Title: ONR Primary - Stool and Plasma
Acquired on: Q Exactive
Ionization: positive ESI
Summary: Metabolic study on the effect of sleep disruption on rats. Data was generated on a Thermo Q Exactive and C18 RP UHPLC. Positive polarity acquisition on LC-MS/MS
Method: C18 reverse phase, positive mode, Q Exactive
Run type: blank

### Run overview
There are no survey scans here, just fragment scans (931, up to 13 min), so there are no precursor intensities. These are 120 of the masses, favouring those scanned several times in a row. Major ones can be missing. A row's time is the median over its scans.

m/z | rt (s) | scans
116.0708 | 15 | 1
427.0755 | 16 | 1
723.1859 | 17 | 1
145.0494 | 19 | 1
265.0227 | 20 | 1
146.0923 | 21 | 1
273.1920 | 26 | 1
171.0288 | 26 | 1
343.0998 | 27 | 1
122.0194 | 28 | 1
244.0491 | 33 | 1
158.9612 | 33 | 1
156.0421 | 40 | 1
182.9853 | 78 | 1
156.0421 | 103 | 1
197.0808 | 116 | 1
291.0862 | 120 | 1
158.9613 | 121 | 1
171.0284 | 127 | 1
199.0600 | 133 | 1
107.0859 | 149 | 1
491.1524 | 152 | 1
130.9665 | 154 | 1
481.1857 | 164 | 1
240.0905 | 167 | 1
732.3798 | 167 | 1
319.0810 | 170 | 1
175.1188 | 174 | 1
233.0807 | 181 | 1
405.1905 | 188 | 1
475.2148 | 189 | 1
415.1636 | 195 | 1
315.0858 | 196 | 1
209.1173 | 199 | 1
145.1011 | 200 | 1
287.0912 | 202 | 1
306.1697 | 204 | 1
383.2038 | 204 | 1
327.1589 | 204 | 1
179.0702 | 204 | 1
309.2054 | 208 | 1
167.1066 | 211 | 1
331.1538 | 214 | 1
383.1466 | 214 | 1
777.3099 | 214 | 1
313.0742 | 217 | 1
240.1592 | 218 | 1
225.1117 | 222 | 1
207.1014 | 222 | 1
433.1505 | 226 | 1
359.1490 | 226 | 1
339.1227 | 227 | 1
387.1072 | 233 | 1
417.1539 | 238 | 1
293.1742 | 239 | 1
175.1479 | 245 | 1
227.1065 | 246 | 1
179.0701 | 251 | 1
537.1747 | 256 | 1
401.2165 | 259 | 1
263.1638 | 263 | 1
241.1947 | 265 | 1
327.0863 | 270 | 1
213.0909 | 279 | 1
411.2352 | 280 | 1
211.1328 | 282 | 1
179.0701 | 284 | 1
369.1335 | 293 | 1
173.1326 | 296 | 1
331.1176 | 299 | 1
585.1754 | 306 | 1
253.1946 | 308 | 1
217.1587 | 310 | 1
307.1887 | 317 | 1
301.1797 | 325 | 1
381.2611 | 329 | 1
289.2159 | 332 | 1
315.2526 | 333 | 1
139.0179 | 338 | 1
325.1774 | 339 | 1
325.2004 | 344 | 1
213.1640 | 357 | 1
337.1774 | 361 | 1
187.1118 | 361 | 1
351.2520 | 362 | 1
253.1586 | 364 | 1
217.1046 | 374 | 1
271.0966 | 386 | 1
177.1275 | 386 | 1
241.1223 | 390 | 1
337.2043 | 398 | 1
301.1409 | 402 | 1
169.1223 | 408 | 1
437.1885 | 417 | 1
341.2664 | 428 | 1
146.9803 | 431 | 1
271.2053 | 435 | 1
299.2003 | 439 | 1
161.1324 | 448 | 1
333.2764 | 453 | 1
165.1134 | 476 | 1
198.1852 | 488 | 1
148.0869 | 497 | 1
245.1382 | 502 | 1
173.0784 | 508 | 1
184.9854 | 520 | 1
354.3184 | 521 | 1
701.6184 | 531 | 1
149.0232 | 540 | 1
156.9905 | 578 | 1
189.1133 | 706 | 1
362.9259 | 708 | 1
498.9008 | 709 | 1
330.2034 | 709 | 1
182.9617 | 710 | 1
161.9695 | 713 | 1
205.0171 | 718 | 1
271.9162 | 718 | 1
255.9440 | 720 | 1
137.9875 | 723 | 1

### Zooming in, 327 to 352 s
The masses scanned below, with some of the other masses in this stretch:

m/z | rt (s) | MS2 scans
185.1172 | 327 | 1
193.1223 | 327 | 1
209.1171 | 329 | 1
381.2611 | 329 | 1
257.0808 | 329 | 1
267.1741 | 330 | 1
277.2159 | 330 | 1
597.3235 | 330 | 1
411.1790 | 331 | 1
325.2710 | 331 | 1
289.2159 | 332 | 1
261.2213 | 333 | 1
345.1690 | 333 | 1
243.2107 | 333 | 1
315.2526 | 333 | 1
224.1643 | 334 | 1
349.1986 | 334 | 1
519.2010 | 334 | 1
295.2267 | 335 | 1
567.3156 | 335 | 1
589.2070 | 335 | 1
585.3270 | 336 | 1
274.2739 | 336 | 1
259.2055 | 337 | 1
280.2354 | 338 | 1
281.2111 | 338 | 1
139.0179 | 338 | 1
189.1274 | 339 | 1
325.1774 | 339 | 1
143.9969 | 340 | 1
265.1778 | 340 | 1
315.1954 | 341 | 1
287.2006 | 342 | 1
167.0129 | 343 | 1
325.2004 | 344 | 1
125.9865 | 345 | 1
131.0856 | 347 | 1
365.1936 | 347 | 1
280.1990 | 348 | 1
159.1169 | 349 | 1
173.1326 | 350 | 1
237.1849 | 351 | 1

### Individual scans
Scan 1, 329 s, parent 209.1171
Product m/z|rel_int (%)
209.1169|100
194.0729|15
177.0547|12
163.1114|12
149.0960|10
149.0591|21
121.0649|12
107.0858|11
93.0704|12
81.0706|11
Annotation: Ion formula C12H17O3+; adduct and structure open. Confidence 0.99.
Peak assignments:
81.0706 = C6H9+
93.0704 = C7H9+
107.0858 = C8H11+
121.0649 = C8H9O+ loss of C4H8O2
149.0591 = C9H9O2+ loss of C3H8O
149.0960 = C10H13O+ loss of C2H4O2
163.1114 = C11H15O+ loss of CH2O2
209.1169 = precursor

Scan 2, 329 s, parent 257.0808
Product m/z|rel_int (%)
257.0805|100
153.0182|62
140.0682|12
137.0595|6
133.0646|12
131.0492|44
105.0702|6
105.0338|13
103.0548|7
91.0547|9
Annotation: [M+H]+ of C15H12O4. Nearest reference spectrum Pinocembrin, O1c2cc(O)cc(O)c2C(=O)CC1c1ccccc1; the fit is partial, so an isomer is as likely. (Phenylpropanoids and polyketides > Flavonoids).
Peak assignments:
91.0547 = C7H7+
103.0548 = C8H7+
131.0492 = C9H7O+
153.0182 = C7H5O4+
257.0805 = precursor

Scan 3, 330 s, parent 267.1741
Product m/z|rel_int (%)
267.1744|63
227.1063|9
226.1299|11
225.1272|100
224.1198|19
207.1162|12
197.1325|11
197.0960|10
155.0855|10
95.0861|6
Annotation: Ion formula C19H23O+; adduct and structure open. Confidence 1.00.
Peak assignments:
95.0861 = C7H11+
155.0855 = C12H11+
197.0960 = C14H13O+ loss of C5H10
197.1325 = C15H17+ loss of C4H6O
207.1162 = C16H15+ loss of C3H8O
224.1198 = C16H16O+•
225.1272 = C16H17O+ loss of C3H6
267.1744 = precursor

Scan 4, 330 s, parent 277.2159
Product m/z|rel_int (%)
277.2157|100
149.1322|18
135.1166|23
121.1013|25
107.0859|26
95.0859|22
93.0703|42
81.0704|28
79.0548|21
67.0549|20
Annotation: Ion formula C18H29O2+; adduct and structure open. Confidence 1.00.
Peak assignments:
67.0549 = C5H7+
79.0548 = C6H7+
81.0704 = C6H9+
93.0703 = C7H9+
95.0859 = C7H11+
107.0859 = C8H11+
121.1013 = C9H13+
135.1166 = C10H15+
149.1322 = C11H17+
277.2157 = precursor

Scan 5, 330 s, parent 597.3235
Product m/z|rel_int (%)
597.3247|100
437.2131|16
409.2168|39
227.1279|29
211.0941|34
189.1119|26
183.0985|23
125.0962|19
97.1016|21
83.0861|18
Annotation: Tentative composition C29H50NaO11+. Confidence 0.85.
Peak assignments:
83.0861 = C6H11+
97.1016 = C7H13+
125.0962 = C8H13O+
183.0985 = C8H16NaO3+
189.1119 = C9H17O4+
211.0941 = C9H16NaO4+
227.1279 = C12H19O4+
597.3247 = precursor

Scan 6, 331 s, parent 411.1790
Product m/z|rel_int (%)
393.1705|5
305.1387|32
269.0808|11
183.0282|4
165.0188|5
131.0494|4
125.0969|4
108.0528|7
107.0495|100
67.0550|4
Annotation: Ranked ion formulas (unconfirmed): C24H27O6+ 0.70. Under C24H27O6+: fragment formulas: 393.1705 C24H25O5+, 305.1387 C17H21O5+, 269.0808 C16H13O4+, 183.0282 C8H7O5+, 165.0188 C8H5O4+, 131.0494 C9H7O+, 125.0969 C8H13O+, 107.0495 C7H7O+, 67.0550 C5H7+.

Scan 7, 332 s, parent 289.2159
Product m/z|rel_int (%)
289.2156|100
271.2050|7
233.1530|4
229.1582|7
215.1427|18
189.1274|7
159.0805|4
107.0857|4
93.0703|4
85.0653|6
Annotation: Ion formula C19H29O2+; adduct and structure open. Confidence 1.00.
Peak assignments:
85.0653 = C5H9O+
93.0703 = C7H9+
107.0857 = C8H11+
159.0805 = C11H11O+
189.1274 = C13H17O+
215.1427 = C15H19O+ loss of C4H10O
229.1582 = C16H21O+ loss of C3H8O
233.1530 = C15H21O2+ loss of C4H8
289.2156 = precursor

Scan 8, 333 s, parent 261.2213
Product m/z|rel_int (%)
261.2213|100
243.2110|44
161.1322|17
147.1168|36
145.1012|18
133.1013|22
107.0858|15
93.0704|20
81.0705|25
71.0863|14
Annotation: Tentatively the lipid FA 18:3 (C18H30O2, [M+H-H2O]+). Confidence 0.52.
Peak assignments:
71.0863 = C5H11+
81.0705 = C6H9+
93.0704 = C7H9+
107.0858 = C8H11+
133.1013 = C10H13+
145.1012 = C11H13+
147.1168 = C11H15+
161.1322 = C12H17+
243.2110 = C18H27+ loss of H2O
261.2213 = precursor

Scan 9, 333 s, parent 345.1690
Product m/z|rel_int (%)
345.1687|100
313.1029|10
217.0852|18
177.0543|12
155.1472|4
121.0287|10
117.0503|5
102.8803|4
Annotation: Tentative composition C20H25O5+.

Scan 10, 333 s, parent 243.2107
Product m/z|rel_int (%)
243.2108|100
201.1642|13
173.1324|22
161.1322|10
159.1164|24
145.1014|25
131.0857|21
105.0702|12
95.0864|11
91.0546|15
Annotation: Appears at about the same time as scan 8, and together they fit one molecule, C18H30O2, as [M+H-H2O]+ there and [M+H-2H2O]+ here. That would make the ion C18H27+.
Candidates for C18H28O [M+H-H2O]+, with the chance of each:
CCC=CCC=CCC=CC=CC(O)CC=CCC (in silico) 4%
CCC=CCC=CC=CC(O)CC=CCC=CCC (in silico) 3%
CCC=CCC=CCC=CCC=CC=CC(O)CC (in silico) 3%
something else 90%
Peak assignments:
91.0546 = C7H7+
95.0864 = C7H11+
105.0702 = C8H9+
131.0857 = C10H11+
145.1014 = C11H13+ loss of C7H14
159.1164 = C12H15+ loss of C6H12
161.1322 = C12H17+ loss of C6H10
173.1324 = C13H17+ loss of C5H10
201.1642 = C15H21+ loss of C3H6
243.2108 = precursor

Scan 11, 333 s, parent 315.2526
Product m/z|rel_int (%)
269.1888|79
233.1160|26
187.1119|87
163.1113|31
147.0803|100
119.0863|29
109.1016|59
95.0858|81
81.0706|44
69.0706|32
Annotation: Tentative composition C18H35O4+. Confidence 0.83.
Peak assignments:
69.0706 = C5H9+
81.0706 = C6H9+
95.0858 = C7H11+
109.1016 = C8H13+
119.0863 = C9H11+
147.0803 = C10H11O+
163.1113 = C11H15O+

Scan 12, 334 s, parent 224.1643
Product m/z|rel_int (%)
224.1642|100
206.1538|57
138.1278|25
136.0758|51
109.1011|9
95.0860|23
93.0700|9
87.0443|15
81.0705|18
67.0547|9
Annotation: Ion formula C13H22NO2+; adduct and structure open. Confidence 0.98.
Peak assignments:
67.0547 = C5H7+
81.0705 = C6H9+
87.0443 = C4H7O2+
93.0700 = C7H9+
95.0860 = C7H11+
109.1011 = C8H13+
136.0758 = C8H10NO+ loss of C5H12O
138.1278 = C9H16N+ loss of C4H6O2
206.1538 = C13H20NO+ loss of H2O
224.1642 = precursor

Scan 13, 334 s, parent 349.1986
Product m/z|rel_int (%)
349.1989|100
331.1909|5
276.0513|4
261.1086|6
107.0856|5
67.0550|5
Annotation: Tentative composition C18H30NaO5+. A better scan would help confirm this.

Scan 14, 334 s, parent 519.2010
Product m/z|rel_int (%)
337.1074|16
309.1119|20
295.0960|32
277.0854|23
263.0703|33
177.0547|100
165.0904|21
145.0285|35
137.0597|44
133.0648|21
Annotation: Tentative composition C30H31O8+. Confidence 0.60.
Peak assignments:
133.0648 = C9H9O+
137.0597 = C8H9O2+
145.0285 = C9H5O2+
165.0904 = C10H13O2+
177.0547 = C10H9O3+
263.0703 = C17H11O3+
277.0854 = C18H13O3+
295.0960 = C18H15O4+
309.1119 = C19H17O4+
337.1074 = C20H17O5+

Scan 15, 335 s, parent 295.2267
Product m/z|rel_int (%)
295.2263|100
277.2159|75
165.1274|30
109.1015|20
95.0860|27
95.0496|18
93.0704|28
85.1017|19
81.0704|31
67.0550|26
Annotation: Ion formula C18H31O3+; adduct and structure open. Confidence 1.00.
Peak assignments:
67.0550 = C5H7+
81.0704 = C6H9+
85.1017 = C6H13+
93.0704 = C7H9+
95.0496 = C6H7O+
95.0860 = C7H11+
109.1015 = C8H13+
165.1274 = C11H17O+
277.2159 = C18H29O2+ loss of H2O
295.2263 = precursor

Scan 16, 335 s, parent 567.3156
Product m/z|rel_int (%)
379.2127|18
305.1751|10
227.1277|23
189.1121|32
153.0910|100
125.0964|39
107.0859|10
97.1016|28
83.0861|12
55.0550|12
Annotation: Tentative composition C30H47O10+. Another ion of the same compound would help confirm this. Confidence 0.79.
Peak assignments:
55.0550 = C4H7+
83.0861 = C6H11+
97.1016 = C7H13+
107.0859 = C8H11+
125.0964 = C8H13O+
153.0910 = C9H13O2+
189.1121 = C9H17O4+
227.1277 = C12H19O4+
305.1751 = C18H25O4+
379.2127 = C21H31O6+

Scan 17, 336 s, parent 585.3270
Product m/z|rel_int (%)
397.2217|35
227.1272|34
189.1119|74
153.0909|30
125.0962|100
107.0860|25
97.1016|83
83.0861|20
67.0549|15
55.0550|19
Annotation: Tentative composition C30H49O11+.
Peak assignments:
55.0550 = C4H7+
67.0549 = C5H7+
83.0861 = C6H11+
97.1016 = C7H13+
107.0860 = C8H11+
125.0962 = C8H13O+
153.0909 = C9H13O2+
189.1119 = C9H17O4+
227.1272 = C12H19O4+
397.2217 = C21H33O7+

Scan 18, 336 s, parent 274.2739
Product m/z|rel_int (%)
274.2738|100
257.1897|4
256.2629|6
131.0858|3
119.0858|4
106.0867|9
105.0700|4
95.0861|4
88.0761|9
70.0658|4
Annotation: Ion formula C16H36NO2+; adduct and structure open. Confidence 1.00.
Peak assignments:
95.0861 = C7H11+
256.2629 = C16H34NO+ loss of H2O
274.2738 = precursor

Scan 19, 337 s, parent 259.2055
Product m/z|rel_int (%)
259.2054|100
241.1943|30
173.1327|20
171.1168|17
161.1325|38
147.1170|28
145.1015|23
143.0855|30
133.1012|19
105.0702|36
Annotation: Ion formula C18H27O+; adduct and structure open. Confidence 1.00. Likely class: Fatty Acyls.
Peak assignments:
105.0702 = C8H9+
133.1012 = C10H13+
143.0855 = C11H11+
145.1015 = C11H13+
147.1170 = C11H15+
161.1325 = C12H17+ loss of C6H10O
171.1168 = C13H15+ loss of C5H12O
173.1327 = C13H17+ loss of C5H10O
259.2054 = precursor

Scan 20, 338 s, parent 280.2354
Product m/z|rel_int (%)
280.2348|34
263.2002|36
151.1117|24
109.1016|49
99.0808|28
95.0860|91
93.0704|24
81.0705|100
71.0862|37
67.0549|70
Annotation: Ion formula C18H31O2+; adduct and structure open. Confidence 0.93. Likely class: Fatty Acyls. The selected precursor is its M+1 isotope peak.

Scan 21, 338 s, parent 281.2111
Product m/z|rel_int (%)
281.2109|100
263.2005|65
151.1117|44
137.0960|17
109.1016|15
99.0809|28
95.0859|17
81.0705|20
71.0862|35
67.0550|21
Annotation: Ion C17H29O3+, likely [M+H]+ of C17H28O3; structure open. Confidence 0.90.
Candidates for C17H28O3 [M+H]+, with the chance of each:
5-Pentyl-2-furanoctanoic acid, CCCCCc1ccc(CCCCCCCC(=O)O)o1 34%
something else 66%
Peak assignments:
67.0550 = C5H7+
71.0862 = C5H11+
81.0705 = C6H9+
95.0859 = C7H11+
99.0809 = C6H11O+
109.1016 = C8H13+
137.0960 = C9H13O+
151.1117 = C10H15O+
263.2005 = C17H27O2+ loss of H2O
281.2109 = precursor

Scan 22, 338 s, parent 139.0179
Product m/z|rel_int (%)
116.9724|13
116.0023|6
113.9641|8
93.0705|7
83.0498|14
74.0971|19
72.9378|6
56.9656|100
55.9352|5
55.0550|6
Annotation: Reads as inorganic or metal-containing ion. Confidence 0.80.

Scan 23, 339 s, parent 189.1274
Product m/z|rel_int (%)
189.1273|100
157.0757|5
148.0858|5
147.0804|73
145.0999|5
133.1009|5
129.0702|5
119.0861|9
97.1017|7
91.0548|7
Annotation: Ion formula C13H17O+; adduct and structure open. Confidence 1.00.
Peak assignments:
91.0548 = C7H7+ loss of C6H10O
97.1017 = C7H13+ loss of C6H4O
119.0861 = C9H11+ loss of C4H6O
129.0702 = C10H9+ loss of C3H8O
133.1009 = C10H13+ loss of C3H4O
147.0804 = C10H11O+ loss of C3H6
189.1273 = precursor

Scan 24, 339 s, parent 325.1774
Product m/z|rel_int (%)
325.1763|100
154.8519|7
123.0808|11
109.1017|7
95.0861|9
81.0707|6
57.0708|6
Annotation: Tentatively formestane, CC12CCC3C(CCC4=C(O)C(=O)CCC43C)C1CCC2=O or a related isomer (C19H26O3, [M+Na]+). Confidence 0.53.
Candidates for C19H26O3 [M+Na]+, with the chance of each:
formestane, CC12CCC3C(CCC4=C(O)C(=O)CCC43C)C1CCC2=O 49%
CC(C)(C)c1cc(C=C2CCOC2=O)cc(C(C)(C)C)c1O 5%
something else 46%
Peak assignments:
57.0708 = C4H9+
81.0707 = C6H9+
95.0861 = C7H11+
109.1017 = C8H13+
123.0808 = C8H11O+
325.1763 = precursor

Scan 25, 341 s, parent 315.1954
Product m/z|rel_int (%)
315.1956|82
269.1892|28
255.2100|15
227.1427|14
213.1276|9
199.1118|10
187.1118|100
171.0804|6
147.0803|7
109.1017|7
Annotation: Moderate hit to 1,4a-dimethyl-9-oxo-7-propan-2-yl-3,4,10,10a-tetrahydro-2H-phenanthrene-1-carboxylic acid, C12(C)CCCC(C)(C(=O)O)C1CC(=O)c1cc(C(C)C)ccc12; C20H26O3 as [M+H]+. The formula is firmer than the structure. Compound class: Lipids and lipid-like molecules > Prenol lipids.
Peak assignments:
147.0803 = C10H11O+
171.0804 = C12H11O+
187.1118 = C13H15O+
199.1118 = C14H15O+
213.1276 = C15H17O+
227.1427 = C16H19O+ loss of C4H8O2
315.1956 = precursor

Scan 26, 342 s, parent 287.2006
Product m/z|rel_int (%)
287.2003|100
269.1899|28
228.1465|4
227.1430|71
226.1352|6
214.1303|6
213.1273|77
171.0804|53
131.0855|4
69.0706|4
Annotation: Ion formula C19H27O2+; adduct and structure open. Confidence 1.00.
Peak assignments:
69.0706 = C5H9+
131.0855 = C10H11+
171.0804 = C12H11O+
213.1273 = C15H17O+ loss of C4H10O
227.1430 = C16H19O+ loss of C3H8O
269.1899 = C19H25O+ loss of H2O
287.2003 = precursor

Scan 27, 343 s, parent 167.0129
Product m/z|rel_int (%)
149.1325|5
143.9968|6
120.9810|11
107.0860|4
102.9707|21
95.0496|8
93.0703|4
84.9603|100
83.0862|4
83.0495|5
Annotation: Reads as inorganic or metal-containing ion. Confidence 0.80.

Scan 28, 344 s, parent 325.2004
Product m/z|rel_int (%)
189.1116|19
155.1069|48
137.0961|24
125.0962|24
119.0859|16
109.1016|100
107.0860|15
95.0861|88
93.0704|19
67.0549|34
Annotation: Tentative composition C18H29O5+. Another ion of the same compound would help confirm this. Confidence 0.90.
Peak assignments:
67.0549 = C5H7+
93.0704 = C7H9+
95.0861 = C7H11+
107.0860 = C8H11+
109.1016 = C8H13+
119.0859 = C9H11+
125.0962 = C8H13O+
137.0961 = C9H13O+
155.1069 = C9H15O2+
189.1116 = C9H17O4+

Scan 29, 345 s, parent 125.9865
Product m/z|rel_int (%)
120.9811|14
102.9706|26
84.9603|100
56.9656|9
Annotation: Probably not a sample metabolite as such: calcium adduct ion, CaC3H4NO2+. Confidence 0.65.

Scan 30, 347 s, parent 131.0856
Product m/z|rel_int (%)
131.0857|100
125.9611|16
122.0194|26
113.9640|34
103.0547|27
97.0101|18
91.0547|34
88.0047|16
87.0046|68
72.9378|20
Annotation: Tentative composition C10H11+. Much of the strong signal is not assigned to this ion.

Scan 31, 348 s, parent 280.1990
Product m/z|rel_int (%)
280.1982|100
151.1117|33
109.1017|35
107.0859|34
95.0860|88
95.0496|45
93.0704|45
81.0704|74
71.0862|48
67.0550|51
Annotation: By mass alone: 109.1017 C8H13+, 95.0860 C7H11+, 81.0704 C6H9+.

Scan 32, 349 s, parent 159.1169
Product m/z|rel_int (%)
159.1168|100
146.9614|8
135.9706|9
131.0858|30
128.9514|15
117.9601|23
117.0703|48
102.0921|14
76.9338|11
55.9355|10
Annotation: Tentative composition C12H15+.

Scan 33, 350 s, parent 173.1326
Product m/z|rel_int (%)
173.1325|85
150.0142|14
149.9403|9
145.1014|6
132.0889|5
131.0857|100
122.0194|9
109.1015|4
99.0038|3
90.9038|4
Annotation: Ion formula C13H17+; adduct and structure open. Confidence 1.00.
Candidates, with the chance of each:
1,4,4-trimethyl-2,3-dihydronaphthalen-1-ol, CC1(C)CCC(C)(O)c2ccccc21 as [M+H-H2O]+ 17%
1,1,6-Trimethyl-1,2-dihydronaphthalene, Cc1ccc2c(c1)C=CCC2(C)C as [M+H]+ 6%
2-(5,6,7,8-tetrahydronaphthalen-2-yl)propan-2-ol, CC(C)(O)c1ccc2c(c1)CCCC2 as [M+H-H2O]+ 5%
something else 72%
Peak assignments:
109.1015 = C8H13+ loss of C5H4
131.0857 = C10H11+ loss of C3H6
145.1014 = C11H13+ loss of C2H4
173.1325 = precursor

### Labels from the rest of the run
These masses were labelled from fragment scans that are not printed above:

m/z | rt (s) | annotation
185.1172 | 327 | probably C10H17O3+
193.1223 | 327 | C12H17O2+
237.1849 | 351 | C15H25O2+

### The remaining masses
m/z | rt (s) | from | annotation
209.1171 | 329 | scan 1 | C12H17O3+
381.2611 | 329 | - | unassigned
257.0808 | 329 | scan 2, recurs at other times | tentatively Pinocembrin or an isomer, C15H12O4 [M+H]+ (perhaps background, or a peak's tail)
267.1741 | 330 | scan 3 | C19H23O+
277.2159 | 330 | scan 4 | C18H29O2+
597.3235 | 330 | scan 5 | tentatively C29H50NaO11+
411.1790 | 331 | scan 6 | unassigned
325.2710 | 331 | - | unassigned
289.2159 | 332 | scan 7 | C19H29O2+
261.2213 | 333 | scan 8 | tentatively FA 18:3, C18H30O2 [M+H-H2O]+
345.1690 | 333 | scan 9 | tentatively C20H25O5+
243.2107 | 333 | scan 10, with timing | probably [M+H-2H2O]+ of the molecule that gives 261.2213 (tentatively FA 18:3)
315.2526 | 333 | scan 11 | tentatively C18H35O4+
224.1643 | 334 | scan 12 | C13H22NO2+
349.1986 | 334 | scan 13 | tentatively C18H30NaO5+
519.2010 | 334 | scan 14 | tentatively C30H31O8+
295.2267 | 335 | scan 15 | C18H31O3+
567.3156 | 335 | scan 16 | tentatively C30H47O10+
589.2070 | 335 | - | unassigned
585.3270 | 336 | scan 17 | tentatively C30H49O11+
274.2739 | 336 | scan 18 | C16H36NO2+
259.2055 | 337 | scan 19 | C18H27O+
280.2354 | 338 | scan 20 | perhaps an isotope peak of C18H31O2+
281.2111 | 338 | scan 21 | probably C17H28O3 [M+H]+
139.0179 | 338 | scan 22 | probably an inorganic or metal-containing ion
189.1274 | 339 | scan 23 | C13H17O+
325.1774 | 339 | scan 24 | tentatively formestane or an isomer, C19H26O3 [M+Na]+
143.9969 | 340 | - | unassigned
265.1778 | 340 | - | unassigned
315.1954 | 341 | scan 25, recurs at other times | tentatively 1,4a-dimethyl-9-oxo-7-propan-2-yl-3,4,10,10a-tetrahydro-2H-phenanthrene-1-carboxylic acid or an isomer, C20H26O3 [M+H]+ (perhaps background, or a peak's tail)
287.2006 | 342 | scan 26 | C19H27O2+
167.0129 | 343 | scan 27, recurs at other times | probably an inorganic or metal-containing ion (perhaps background, or a peak's tail)
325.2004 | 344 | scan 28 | tentatively C18H29O5+
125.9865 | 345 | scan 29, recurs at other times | probably a calcium adduct ion (perhaps background, or a peak's tail)
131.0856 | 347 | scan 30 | tentatively C10H11+ (the spectrum may be mixed)
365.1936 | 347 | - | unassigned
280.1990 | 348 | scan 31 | unassigned
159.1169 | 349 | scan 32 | tentatively C12H15+
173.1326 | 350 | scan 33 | C13H17+

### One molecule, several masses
- At 333 s, 2 masses probably come from one molecule, tentatively FA 18:3 (C18H30O2): 261.2213 [M+H-H2O]+ and 243.2107 [M+H-2H2O]+.